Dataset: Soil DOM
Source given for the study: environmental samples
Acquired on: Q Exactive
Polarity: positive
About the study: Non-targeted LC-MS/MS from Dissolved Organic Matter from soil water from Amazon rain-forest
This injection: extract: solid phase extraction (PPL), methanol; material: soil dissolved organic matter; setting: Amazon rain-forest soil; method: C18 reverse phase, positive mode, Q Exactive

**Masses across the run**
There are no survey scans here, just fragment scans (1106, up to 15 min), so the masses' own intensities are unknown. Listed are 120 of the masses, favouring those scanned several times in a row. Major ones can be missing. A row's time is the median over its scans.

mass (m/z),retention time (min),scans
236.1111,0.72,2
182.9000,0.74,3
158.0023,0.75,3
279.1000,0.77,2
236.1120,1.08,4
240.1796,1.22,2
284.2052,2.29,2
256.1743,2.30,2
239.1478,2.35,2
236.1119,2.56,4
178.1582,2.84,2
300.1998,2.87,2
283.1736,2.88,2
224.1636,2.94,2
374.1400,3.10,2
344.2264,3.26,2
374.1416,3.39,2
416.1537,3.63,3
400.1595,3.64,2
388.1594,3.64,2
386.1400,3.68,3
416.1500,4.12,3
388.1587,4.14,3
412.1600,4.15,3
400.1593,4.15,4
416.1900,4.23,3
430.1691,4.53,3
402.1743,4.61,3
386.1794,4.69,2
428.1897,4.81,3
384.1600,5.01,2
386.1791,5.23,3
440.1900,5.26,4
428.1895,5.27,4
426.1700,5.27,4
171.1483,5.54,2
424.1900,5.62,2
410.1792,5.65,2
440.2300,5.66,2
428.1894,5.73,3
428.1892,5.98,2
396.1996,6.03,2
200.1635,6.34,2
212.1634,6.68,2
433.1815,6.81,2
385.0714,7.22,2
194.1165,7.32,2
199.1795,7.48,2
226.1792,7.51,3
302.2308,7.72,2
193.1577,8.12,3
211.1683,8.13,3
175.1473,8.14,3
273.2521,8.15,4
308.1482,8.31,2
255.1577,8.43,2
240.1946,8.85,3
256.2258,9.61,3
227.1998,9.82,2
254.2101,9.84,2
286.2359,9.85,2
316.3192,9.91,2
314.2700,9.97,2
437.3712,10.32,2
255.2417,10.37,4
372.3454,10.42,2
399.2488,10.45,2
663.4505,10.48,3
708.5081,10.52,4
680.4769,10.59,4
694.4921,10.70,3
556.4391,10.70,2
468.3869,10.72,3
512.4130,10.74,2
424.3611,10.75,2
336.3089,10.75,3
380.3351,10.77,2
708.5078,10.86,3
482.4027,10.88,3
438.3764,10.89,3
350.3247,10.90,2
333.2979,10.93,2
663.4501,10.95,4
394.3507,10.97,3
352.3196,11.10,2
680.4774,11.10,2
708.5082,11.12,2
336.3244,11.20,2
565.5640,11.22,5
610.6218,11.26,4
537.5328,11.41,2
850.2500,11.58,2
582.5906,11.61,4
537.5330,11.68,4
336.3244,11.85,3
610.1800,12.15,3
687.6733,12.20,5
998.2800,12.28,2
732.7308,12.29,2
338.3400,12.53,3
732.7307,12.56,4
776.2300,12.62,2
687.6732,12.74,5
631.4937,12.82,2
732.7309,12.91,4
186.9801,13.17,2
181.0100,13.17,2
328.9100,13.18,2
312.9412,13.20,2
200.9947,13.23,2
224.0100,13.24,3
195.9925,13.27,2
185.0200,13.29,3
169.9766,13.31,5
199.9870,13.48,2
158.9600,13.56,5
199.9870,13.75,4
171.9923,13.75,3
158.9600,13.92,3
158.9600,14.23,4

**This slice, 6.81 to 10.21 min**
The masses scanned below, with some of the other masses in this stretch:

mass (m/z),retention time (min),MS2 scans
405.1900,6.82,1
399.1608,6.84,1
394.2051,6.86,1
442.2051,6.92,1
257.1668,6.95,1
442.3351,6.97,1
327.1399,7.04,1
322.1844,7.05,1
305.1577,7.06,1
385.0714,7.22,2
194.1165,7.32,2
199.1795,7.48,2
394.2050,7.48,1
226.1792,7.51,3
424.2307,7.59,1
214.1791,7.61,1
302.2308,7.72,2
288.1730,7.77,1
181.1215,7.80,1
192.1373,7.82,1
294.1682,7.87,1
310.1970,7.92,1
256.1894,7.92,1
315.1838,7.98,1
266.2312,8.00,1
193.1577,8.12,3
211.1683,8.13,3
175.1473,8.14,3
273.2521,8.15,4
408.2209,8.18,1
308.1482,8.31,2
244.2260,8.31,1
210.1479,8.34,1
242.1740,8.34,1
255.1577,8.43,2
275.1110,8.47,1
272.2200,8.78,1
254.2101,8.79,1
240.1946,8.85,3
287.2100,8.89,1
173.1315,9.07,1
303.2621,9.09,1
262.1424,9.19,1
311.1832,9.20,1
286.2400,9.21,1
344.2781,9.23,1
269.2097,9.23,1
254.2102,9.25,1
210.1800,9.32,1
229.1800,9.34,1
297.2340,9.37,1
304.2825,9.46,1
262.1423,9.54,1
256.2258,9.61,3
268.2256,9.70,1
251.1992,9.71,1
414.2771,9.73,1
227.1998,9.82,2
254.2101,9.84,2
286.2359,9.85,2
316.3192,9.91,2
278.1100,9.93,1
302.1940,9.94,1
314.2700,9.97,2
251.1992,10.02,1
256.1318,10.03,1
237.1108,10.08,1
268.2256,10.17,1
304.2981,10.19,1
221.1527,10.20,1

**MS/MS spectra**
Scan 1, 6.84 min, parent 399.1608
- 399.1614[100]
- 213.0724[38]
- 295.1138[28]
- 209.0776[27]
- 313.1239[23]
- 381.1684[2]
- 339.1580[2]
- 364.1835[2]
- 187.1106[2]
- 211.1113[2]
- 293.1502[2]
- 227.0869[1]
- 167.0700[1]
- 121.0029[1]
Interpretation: Likely formula C17H28O9 ([M+Na]+, ion C17H28NaO9+). (p = 0.95). Class: Carboxylic acids and derivatives.
Chance of each structure for C17H28O9 [M+Na]+:
COC(=O)CC(C)OC(=O)CC(C)OC(=O)CC(C)OC(=O)CC(C)O (in silico) 0.20
something else 0.80
Fragment ions:
187.1106 = C13H15O+
209.0776 = C9H14NaO4+ (C8H14O5 lost)
211.1113 = C15H15O+
213.0724 = C8H14NaO5+ (C9H14O4 lost)
295.1138 = C13H20NaO6+ (C4H8O3 lost)
313.1239 = C13H22NaO7+ (C4H6O2 lost)
399.1614 = C17H28NaO9+ precursor

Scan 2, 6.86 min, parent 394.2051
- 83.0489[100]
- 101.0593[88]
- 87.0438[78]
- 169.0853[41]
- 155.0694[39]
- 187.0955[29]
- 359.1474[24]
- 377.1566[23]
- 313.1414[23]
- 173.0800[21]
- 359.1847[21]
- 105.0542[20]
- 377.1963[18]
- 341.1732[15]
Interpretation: Comes out with scan 1, and together they fit one molecule, C17H28O9, as [M+Na]+ there and [M+NH4]+ here. That would make the ion C17H32NO9+.
Chance of each structure for C17H28O9 [M+NH4]+:
CCC(O)CC(=O)OC(C)CC(=O)OC(C)CC(=O)OC(C)CC(=O)O (in silico) 0.09
COC(=O)CC(C)OC(=O)CC(C)OC(=O)CC(C)OC(=O)CC(C)O (in silico) 0.03
something else 0.88
Fragment ions:
83.0489 = C5H7O+
87.0438 = C4H7O2+
101.0593 = C5H9O2+
105.0542 = C4H9O3+
155.0694 = C8H11O3+
169.0853 = C9H13O3+
173.0800 = C8H13O4+
187.0955 = C9H15O4+

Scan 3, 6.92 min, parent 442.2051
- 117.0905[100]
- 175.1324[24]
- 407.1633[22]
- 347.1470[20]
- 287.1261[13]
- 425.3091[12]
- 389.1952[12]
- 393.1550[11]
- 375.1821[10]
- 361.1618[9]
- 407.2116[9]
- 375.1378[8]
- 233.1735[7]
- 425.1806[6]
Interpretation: Likely formula C21H28O9 ([M+NH4]+, ion C21H32NO9+). (p = 0.93).
Fragment ions:
117.0905 = C6H13O2+
175.1324 = C9H19O3+
233.1735 = C12H25O4+
347.1470 = C19H23O6+
361.1618 = C20H25O6+

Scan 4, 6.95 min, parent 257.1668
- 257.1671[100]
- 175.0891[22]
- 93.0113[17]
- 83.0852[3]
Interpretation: Likely formula C13H24N2OS ([M+H]+, ion C13H25N2OS+). (p = 0.98).
Fragment ions:
83.0852 = C6H11+ (C7H14N2OS lost)
175.0891 = C7H15N2OS+ (C6H10 lost)
257.1671 = C13H25N2OS+ precursor

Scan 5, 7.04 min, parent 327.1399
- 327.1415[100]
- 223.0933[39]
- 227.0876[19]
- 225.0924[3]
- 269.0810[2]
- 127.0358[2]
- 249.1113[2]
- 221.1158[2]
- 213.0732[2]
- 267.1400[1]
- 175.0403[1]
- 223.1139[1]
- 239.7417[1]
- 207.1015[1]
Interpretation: Likely formula C14H24O7 ([M+Na]+, ion C14H24NaO7+). (p = 0.93).
Chance of each structure for C14H24O7 [M+Na]+:
CCOC(=O)CC(C)OC(=O)CC(C)OC(=O)CC(C)O 0.23
6-[4-(4-hydroxybutanoyloxy)butanoyloxy]hexanoic acid, O=C(O)CCCCCOC(=O)CCCOC(=O)CCCO 0.03
something else 0.74
Fragment ions:
127.0358 = C4H8NaO3+
213.0732 = C8H14NaO5+ (C6H10O2 lost)
221.1158 = C13H17O3+
223.0933 = C10H16NaO4+ (C4H8O3 lost)
227.0876 = C9H16NaO5+ (C5H8O2 lost)
249.1113 = C14H17O4+
327.1415 = C14H24NaO7+ precursor

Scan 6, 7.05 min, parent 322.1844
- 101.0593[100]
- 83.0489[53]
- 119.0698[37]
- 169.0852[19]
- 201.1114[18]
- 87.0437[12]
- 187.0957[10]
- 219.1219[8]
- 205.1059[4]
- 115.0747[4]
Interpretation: Appears at about the same time as scan 5, and the two masses fit one molecule, C14H24O7, as [M+Na]+ there and [M+NH4]+ here. So this ion is probably C14H28NO7+.
Fragment ions:
83.0489 = C5H7O+
87.0437 = C4H7O2+
101.0593 = C5H9O2+
119.0698 = C5H11O3+
169.0852 = C9H13O3+
187.0957 = C9H15O4+ (C5H13NO3 lost)
201.1114 = C10H17O4+ (C4H11NO3 lost)
219.1219 = C10H19O5+ (C4H9NO2 lost)

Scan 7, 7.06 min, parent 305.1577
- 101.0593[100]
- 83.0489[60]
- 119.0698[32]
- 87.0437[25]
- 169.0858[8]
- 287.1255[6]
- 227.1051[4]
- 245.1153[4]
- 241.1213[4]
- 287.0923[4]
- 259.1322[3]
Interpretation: Comes out with scan 5, and together they fit one molecule, C14H24O7, as [M+Na]+ there and [M+H]+ here. So this ion is probably C14H25O7+.
Fragment ions:
83.0489 = C5H7O+
87.0437 = C4H7O2+
101.0593 = C5H9O2+
119.0698 = C5H11O3+ (C9H14O4 lost)
169.0858 = C9H13O3+ (C5H12O4 lost)

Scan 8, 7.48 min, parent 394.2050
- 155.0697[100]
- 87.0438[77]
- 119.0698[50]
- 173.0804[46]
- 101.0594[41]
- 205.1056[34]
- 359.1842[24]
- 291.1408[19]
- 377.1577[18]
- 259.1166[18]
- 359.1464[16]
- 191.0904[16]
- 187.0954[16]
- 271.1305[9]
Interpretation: Likely formula C17H28O9 ([M+NH4]+, ion C17H32NO9+). (p = 0.99).
Fragment ions:
87.0438 = C4H7O2+
101.0594 = C5H9O2+
119.0698 = C5H11O3+
155.0697 = C8H11O3+
173.0804 = C8H13O4+
187.0954 = C9H15O4+
191.0904 = C8H15O5+
205.1056 = C9H17O5+ (C8H15NO4 lost)
259.1166 = C12H19O6+ (C5H13NO3 lost)

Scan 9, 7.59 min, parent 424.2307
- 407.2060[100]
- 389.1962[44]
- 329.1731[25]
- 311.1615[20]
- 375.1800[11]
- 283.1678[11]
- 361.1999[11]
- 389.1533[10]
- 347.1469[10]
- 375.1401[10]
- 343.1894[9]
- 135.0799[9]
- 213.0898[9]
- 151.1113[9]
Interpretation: Likely formula C22H30O7 ([M+NH4]+, ion C22H34NO7+). (p = 0.99).
Fragment ions:
135.0799 = C9H11O+
151.1113 = C10H15O+
213.0898 = C14H13O2+
283.1678 = C19H23O2+
329.1731 = C20H25O4+
343.1894 = C21H27O4+
347.1469 = C19H23O6+
361.1999 = C21H29O5+ (CH5NO2 lost)
407.2060 = C22H31O7+ (NH3 lost)

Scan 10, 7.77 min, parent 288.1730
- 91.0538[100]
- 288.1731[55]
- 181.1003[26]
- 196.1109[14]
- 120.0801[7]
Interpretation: [M+H]+ of Tribenzylamine (C21H21N); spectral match. c1ccc(CN(Cc2ccccc2)Cc2ccccc2)cc1 Isomers are not excluded.
Fragment ions:
91.0538 = C7H7+ benzyl/tropylium
120.0801 = C8H10N+ (C13H12 lost)
181.1003 = C14H13+ (C7H9N lost)
196.1109 = C14H14N+ (piece *N(Cc1ccccc1)Cc1ccccc1)
288.1731 = C21H22N+ precursor

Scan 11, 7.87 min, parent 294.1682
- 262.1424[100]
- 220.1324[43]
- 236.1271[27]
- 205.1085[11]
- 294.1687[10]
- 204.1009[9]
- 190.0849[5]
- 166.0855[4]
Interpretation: The ion is C16H24NO4+. (p = 0.98).
Fragment ions:
190.0849 = C11H12NO2+ (C5H12O2 lost)
204.1009 = C12H14NO2+ (C4H10O2 lost)
205.1085 = C12H15NO2+•
220.1324 = C13H18NO2+ (C3H6O2 lost)
236.1271 = C13H18NO3+ (C3H6O lost)
262.1424 = C15H20NO3+ (CH4O lost)
294.1687 = C16H24NO4+ precursor

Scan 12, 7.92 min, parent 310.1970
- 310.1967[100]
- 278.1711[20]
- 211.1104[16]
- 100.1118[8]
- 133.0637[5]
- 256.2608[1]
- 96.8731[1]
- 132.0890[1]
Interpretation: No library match. Formula: undetermined. Mass differences fit CH4O to 278.1711. Low-mass fragments fit 100.1118 C6H14N+.

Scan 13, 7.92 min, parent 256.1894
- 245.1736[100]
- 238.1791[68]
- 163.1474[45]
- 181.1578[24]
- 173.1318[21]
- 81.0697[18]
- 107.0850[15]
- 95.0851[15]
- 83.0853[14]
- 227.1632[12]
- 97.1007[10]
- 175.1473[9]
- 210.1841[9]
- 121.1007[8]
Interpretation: The ion is C14H26NO3+. (p = 1.00).
Fragment ions:
81.0697 = C6H9+ (C8H17NO3 lost)
83.0853 = C6H11+ (C8H15NO3 lost)
95.0851 = C7H11+ (C7H15NO3 lost)
97.1007 = C7H13+ (C7H13NO3 lost)
107.0850 = C8H11+ (C6H15NO3 lost)
121.1007 = C9H13+ (C5H13NO3 lost)
163.1474 = C12H19+ (C2H7NO3 lost)
173.1318 = C13H17+
175.1473 = C13H19+
181.1578 = C12H21O+ (C2H5NO2 lost)
210.1841 = C13H24NO+ (CH2O2 lost)
227.1632 = C13H23O3+ (CH3N lost)
238.1791 = C14H24NO2+ (H2O lost)

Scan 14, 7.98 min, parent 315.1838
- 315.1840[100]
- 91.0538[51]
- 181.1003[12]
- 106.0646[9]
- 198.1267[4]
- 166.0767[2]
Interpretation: The ion is C22H23N2+. (p = 1.00). Class: Benzene and substituted derivatives.
Fragment ions:
91.0538 = C7H7+
106.0646 = C7H8N+
181.1003 = C14H13+ (C8H10N2 lost)
198.1267 = C14H16N+ (C8H7N lost)
315.1840 = C22H23N2+ precursor

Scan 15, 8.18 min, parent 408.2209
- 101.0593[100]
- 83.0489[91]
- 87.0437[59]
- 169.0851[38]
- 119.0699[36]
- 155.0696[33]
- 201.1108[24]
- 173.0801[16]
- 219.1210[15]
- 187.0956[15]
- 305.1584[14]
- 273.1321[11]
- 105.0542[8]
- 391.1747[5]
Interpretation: Likely formula C18H30O9 ([M+NH4]+, ion C18H34NO9+). (p = 0.99).
Fragment ions:
83.0489 = C5H7O+
87.0437 = C4H7O2+
101.0593 = C5H9O2+
105.0542 = C4H9O3+
119.0699 = C5H11O3+
155.0696 = C8H11O3+
169.0851 = C9H13O3+
173.0801 = C8H13O4+
187.0956 = C9H15O4+
201.1108 = C10H17O4+
219.1210 = C10H19O5+ (C8H15NO4 lost)
273.1321 = C13H21O6+ (C5H13NO3 lost)
305.1584 = C14H25O7+ (C4H9NO2 lost)

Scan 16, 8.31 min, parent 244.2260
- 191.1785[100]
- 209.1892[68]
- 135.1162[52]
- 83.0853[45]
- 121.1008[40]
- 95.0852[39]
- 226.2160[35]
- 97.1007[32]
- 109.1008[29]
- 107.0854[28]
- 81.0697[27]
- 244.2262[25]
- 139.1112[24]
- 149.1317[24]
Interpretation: The ion is C14H30NO2+. (p = 1.00).
Fragment ions:
81.0697 = C6H9+
83.0853 = C6H11+ (C8H19NO2 lost)
95.0852 = C7H11+
97.1007 = C7H13+ (C7H17NO2 lost)
107.0854 = C8H11+
109.1008 = C8H13+
121.1008 = C9H13+
149.1317 = C11H17+
191.1785 = C14H23+ (2 H2O + NH3 lost)
209.1892 = C14H25O+ (H2O + NH3 lost)
226.2160 = C14H28NO+ (H2O lost)
244.2262 = C14H30NO2+ precursor

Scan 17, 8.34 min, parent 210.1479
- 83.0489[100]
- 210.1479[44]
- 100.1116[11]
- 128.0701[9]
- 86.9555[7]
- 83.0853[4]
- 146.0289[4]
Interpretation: The ion is C12H20NO2+. (p = 1.00).
Fragment ions:
83.0489 = C5H7O+ (C7H13NO lost)
100.1116 = C6H14N+ (C6H6O2 lost)
128.0701 = C6H10NO2+ (C6H10 lost)
210.1479 = C12H20NO2+ precursor

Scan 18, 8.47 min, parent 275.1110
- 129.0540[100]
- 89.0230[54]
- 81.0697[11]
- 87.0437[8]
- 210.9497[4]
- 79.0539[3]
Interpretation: Tentative composition C12H19O7+. Another ion of the same compound would help confirm this. (p = 0.75).
Fragment ions:
81.0697 = C6H9+ (C6H10O7 lost)
87.0437 = C4H7O2+ (C8H12O5 lost)
89.0230 = C3H5O3+ (C9H14O4 lost)
129.0540 = C6H9O3+ (C6H10O4 lost)

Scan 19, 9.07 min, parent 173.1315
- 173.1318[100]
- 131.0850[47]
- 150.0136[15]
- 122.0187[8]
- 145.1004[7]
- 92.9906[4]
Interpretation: The ion is C13H17+. (p = 0.99).
Fragment ions:
131.0850 = C10H11+ (C3H6 lost)
145.1004 = C11H13+ (C2H4 lost)
173.1318 = C13H17+ precursor

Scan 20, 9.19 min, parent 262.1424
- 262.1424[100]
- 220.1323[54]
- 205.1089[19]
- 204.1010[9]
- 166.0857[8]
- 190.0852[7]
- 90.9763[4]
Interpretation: The ion is C15H20NO3+. (p = 0.99).
Fragment ions:
166.0857 = C9H12NO2+ (C6H8O lost)
190.0852 = C11H12NO2+ (C4H8O lost)
204.1010 = C12H14NO2+ (C3H6O lost)
205.1089 = C12H15NO2+•
220.1323 = C13H18NO2+ (C2H2O lost)
262.1424 = C15H20NO3+ precursor

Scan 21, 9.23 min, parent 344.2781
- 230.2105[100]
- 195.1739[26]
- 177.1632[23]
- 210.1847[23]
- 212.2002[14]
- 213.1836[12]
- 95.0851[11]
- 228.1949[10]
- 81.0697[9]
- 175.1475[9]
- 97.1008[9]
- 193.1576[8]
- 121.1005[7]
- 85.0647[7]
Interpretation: The ion is C19H38NO4+. (p = 0.96).
Fragment ions:
81.0697 = C6H9+
85.0647 = C5H9O+
95.0851 = C7H11+
97.1008 = C7H13+
121.1005 = C9H13+
175.1475 = C13H19+
177.1632 = C13H21+
195.1739 = C13H23O+ (C6H15NO3 lost)
210.1847 = C13H24NO+ (C6H14O3 lost)
212.2002 = C13H26NO+ (C6H12O3 lost)
213.1836 = C13H25O2+ (C6H13NO2 lost)
228.1949 = C13H26NO2+ (C6H12O2 lost)
230.2105 = C13H28NO2+ (C6H10O2 lost)

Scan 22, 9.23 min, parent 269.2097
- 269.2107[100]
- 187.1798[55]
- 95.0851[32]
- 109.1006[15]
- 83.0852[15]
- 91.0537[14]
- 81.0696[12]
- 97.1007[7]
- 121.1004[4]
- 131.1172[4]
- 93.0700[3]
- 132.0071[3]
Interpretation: The ion is C16H29O3+. Another ion of the same compound would help confirm this. (p = 0.90).
Fragment ions:
81.0696 = C6H9+ (C10H20O3 lost)
83.0852 = C6H11+ (C10H18O3 lost)
91.0537 = C7H7+
93.0700 = C7H9+ (C9H20O3 lost)
95.0851 = C7H11+ (C9H18O3 lost)
97.1007 = C7H13+ (C9H16O3 lost)
109.1006 = C8H13+ (C8H16O3 lost)
121.1004 = C9H13+ (C7H16O3 lost)
269.2107 = C16H29O3+ precursor

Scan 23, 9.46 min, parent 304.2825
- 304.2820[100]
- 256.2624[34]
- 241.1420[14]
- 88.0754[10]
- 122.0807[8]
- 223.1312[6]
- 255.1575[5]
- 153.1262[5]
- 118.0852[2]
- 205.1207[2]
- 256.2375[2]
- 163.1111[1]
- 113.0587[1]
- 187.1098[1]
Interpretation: The ion is C17H38NO3+. (p = 0.95).
Chance of each structure for C17H37NO3 [M+H]+:
N,N-bis(2-hydroxyethyl)tridecan-1-amine oxide, CCCCCCCCCCCCC[N+]([O-])(CCO)CCO 0.39
something else 0.61
Fragment ions:
88.0754 = C4H10NO+
118.0852 = C5H12NO2+ (C12H26O lost)
122.0807 = C4H12NO3+ (C13H26 lost)
153.1262 = C10H17O+
256.2624 = C16H34NO+ (CH4O2 lost)
304.2820 = C17H38NO3+ precursor

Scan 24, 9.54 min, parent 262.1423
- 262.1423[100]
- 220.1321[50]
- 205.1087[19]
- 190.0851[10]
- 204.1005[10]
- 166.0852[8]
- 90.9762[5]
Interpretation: Likely formula C15H19NO3 ([M+H]+, ion C15H20NO3+). (p = 0.73).
Fragment ions:
166.0852 = C9H12NO2+ (C6H8O lost)
190.0851 = C11H12NO2+ (C4H8O lost)
204.1005 = C12H14NO2+ (C3H6O lost)
205.1087 = C12H15NO2+•
220.1321 = C13H18NO2+ (C2H2O lost)
262.1423 = C15H20NO3+ precursor

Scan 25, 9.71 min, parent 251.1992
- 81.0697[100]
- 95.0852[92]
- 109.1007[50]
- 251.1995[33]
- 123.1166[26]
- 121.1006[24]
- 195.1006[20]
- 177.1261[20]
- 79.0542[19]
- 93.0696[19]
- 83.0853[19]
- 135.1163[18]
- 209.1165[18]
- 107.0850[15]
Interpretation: The ion is C16H27O2+. (p = 1.00).
Fragment ions:
79.0542 = C6H7+ (C10H20O2 lost)
81.0697 = C6H9+ (C10H18O2 lost)
83.0853 = C6H11+ (C10H16O2 lost)
93.0696 = C7H9+ (C9H18O2 lost)
95.0852 = C7H11+ (C9H16O2 lost)
107.0850 = C8H11+ (C8H16O2 lost)
109.1007 = C8H13+ (C8H14O2 lost)
121.1006 = C9H13+ (C7H14O2 lost)
123.1166 = C9H15+ (C7H12O2 lost)
135.1163 = C10H15+ (C6H12O2 lost)
177.1261 = C12H17O+ (C4H10O lost)
251.1995 = C16H27O2+ precursor

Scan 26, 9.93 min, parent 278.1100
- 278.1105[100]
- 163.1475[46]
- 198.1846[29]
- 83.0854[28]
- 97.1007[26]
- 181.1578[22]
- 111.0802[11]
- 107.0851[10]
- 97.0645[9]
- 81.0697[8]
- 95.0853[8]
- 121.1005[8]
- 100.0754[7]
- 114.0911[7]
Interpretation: Tentative composition C12H25BrNO+. (p = 0.70).
Chance of each structure for C12H24BrNO [M+H]+:
12-bromododecanamide, NC(=O)CCCCCCCCCCCBr 0.37
something else 0.63
Fragment ions:
81.0697 = C6H9+
83.0854 = C6H11+ (C6H14BrNO lost)
95.0853 = C7H11+
97.0645 = C6H9O+
97.1007 = C7H13+ (C5H12BrNO lost)
100.0754 = C5H10NO+ (C7H15Br lost)
107.0851 = C8H11+
111.0802 = C7H11O+
114.0911 = C6H12NO+ (C6H13Br lost)
121.1005 = C9H13+
198.1846 = C12H24NO+ (HBr lost)
278.1105 = C12H25BrNO+ precursor

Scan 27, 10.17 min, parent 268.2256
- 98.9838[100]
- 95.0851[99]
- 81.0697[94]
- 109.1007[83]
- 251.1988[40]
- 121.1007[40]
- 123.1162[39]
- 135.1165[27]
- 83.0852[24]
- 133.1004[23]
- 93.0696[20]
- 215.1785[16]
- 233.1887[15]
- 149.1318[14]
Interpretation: The ion is C16H30NO2+. (p = 0.97).
Fragment ions:
81.0697 = C6H9+ (C10H21NO2 lost)
83.0852 = C6H11+ (C10H19NO2 lost)
93.0696 = C7H9+ (C9H21NO2 lost)
95.0851 = C7H11+ (C9H19NO2 lost)
109.1007 = C8H13+ (C8H17NO2 lost)
121.1007 = C9H13+ (C7H17NO2 lost)
123.1162 = C9H15+ (C7H15NO2 lost)
133.1004 = C10H13+
135.1165 = C10H15+ (C6H15NO2 lost)
149.1318 = C11H17+ (C5H13NO2 lost)
215.1785 = C16H23+ (2 H2O + NH3 lost)
233.1887 = C16H25O+ (H2O + NH3 lost)
251.1988 = C16H27O2+ (NH3 lost)

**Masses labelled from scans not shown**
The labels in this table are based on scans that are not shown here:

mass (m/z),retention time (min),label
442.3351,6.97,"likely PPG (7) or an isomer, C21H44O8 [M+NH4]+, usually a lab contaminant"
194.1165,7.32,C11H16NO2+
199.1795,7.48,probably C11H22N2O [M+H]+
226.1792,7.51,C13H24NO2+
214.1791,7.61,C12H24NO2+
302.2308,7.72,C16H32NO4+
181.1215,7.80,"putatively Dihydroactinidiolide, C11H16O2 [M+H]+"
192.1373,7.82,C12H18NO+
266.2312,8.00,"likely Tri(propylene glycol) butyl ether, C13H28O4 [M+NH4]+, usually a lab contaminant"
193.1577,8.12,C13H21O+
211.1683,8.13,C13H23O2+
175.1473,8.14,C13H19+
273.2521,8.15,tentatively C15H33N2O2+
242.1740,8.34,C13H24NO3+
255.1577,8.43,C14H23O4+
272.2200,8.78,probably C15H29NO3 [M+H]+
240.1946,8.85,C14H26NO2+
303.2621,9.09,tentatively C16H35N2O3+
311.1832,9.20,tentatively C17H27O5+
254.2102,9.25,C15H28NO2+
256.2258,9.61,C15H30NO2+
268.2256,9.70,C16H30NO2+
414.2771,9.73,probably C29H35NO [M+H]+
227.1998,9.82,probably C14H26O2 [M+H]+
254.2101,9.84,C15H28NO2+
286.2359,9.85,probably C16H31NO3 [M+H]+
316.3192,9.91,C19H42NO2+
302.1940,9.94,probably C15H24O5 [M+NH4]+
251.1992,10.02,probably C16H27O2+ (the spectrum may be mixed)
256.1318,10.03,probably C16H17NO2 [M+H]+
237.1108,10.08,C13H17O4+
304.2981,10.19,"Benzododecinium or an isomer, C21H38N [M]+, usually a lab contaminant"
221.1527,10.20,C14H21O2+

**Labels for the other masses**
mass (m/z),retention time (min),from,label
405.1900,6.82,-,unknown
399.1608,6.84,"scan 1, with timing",probably [M+Na]+ of the molecule that gives 394.2051 (C17H28O9)
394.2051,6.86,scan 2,probably C17H28O9 [M+NH4]+
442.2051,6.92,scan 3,probably C21H28O9 [M+NH4]+
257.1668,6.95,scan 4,probably C13H24N2OS [M+H]+
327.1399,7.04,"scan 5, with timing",probably [M+Na]+ of the molecule that gives 305.1577 (C14H24O7)
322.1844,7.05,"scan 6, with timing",probably [M+NH4]+ of the molecule that gives 305.1577 (C14H24O7)
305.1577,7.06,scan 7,probably C14H24O7 [M+H]+
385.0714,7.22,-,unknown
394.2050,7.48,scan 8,probably C17H28O9 [M+NH4]+
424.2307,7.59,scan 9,probably C22H30O7 [M+NH4]+
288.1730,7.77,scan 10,"putatively Tribenzylamine, C21H21N [M+H]+, usually a lab contaminant"
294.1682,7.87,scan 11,C16H24NO4+
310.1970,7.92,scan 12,unknown
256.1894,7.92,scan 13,C14H26NO3+
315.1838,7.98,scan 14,C22H23N2+
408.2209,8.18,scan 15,probably C18H30O9 [M+NH4]+
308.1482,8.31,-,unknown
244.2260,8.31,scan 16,C14H30NO2+
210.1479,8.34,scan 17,C12H20NO2+
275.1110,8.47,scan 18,tentatively C12H19O7+
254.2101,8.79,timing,probably [M+H-H2O]+ of the molecule that gives 272.2200 (C15H29NO3)
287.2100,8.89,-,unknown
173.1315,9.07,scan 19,C13H17+
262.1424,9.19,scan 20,C15H20NO3+
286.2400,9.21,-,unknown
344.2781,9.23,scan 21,C19H38NO4+
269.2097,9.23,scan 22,probably C16H29O3+
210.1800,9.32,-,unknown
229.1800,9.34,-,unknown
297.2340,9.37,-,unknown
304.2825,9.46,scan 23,C17H38NO3+
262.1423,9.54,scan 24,probably C15H19NO3 [M+H]+
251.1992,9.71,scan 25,C16H27O2+
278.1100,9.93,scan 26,tentatively C12H25BrNO+
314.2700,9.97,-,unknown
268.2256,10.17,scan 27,C16H30NO2+

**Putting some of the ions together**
- At 6.86 min, 2 masses probably come from one molecule, C17H28O9: 394.2051 [M+NH4]+ and 399.1608 [M+Na]+.
- At 7.06 min, 3 masses probably come from one molecule, C14H24O7: 305.1577 [M+H]+, 327.1399 [M+Na]+ and 322.1844 [M+NH4]+.
- At 8.78 min, 2 masses probably come from one molecule, C15H29NO3: 272.2200 [M+H]+ and 254.2101 [M+H-H2O]+.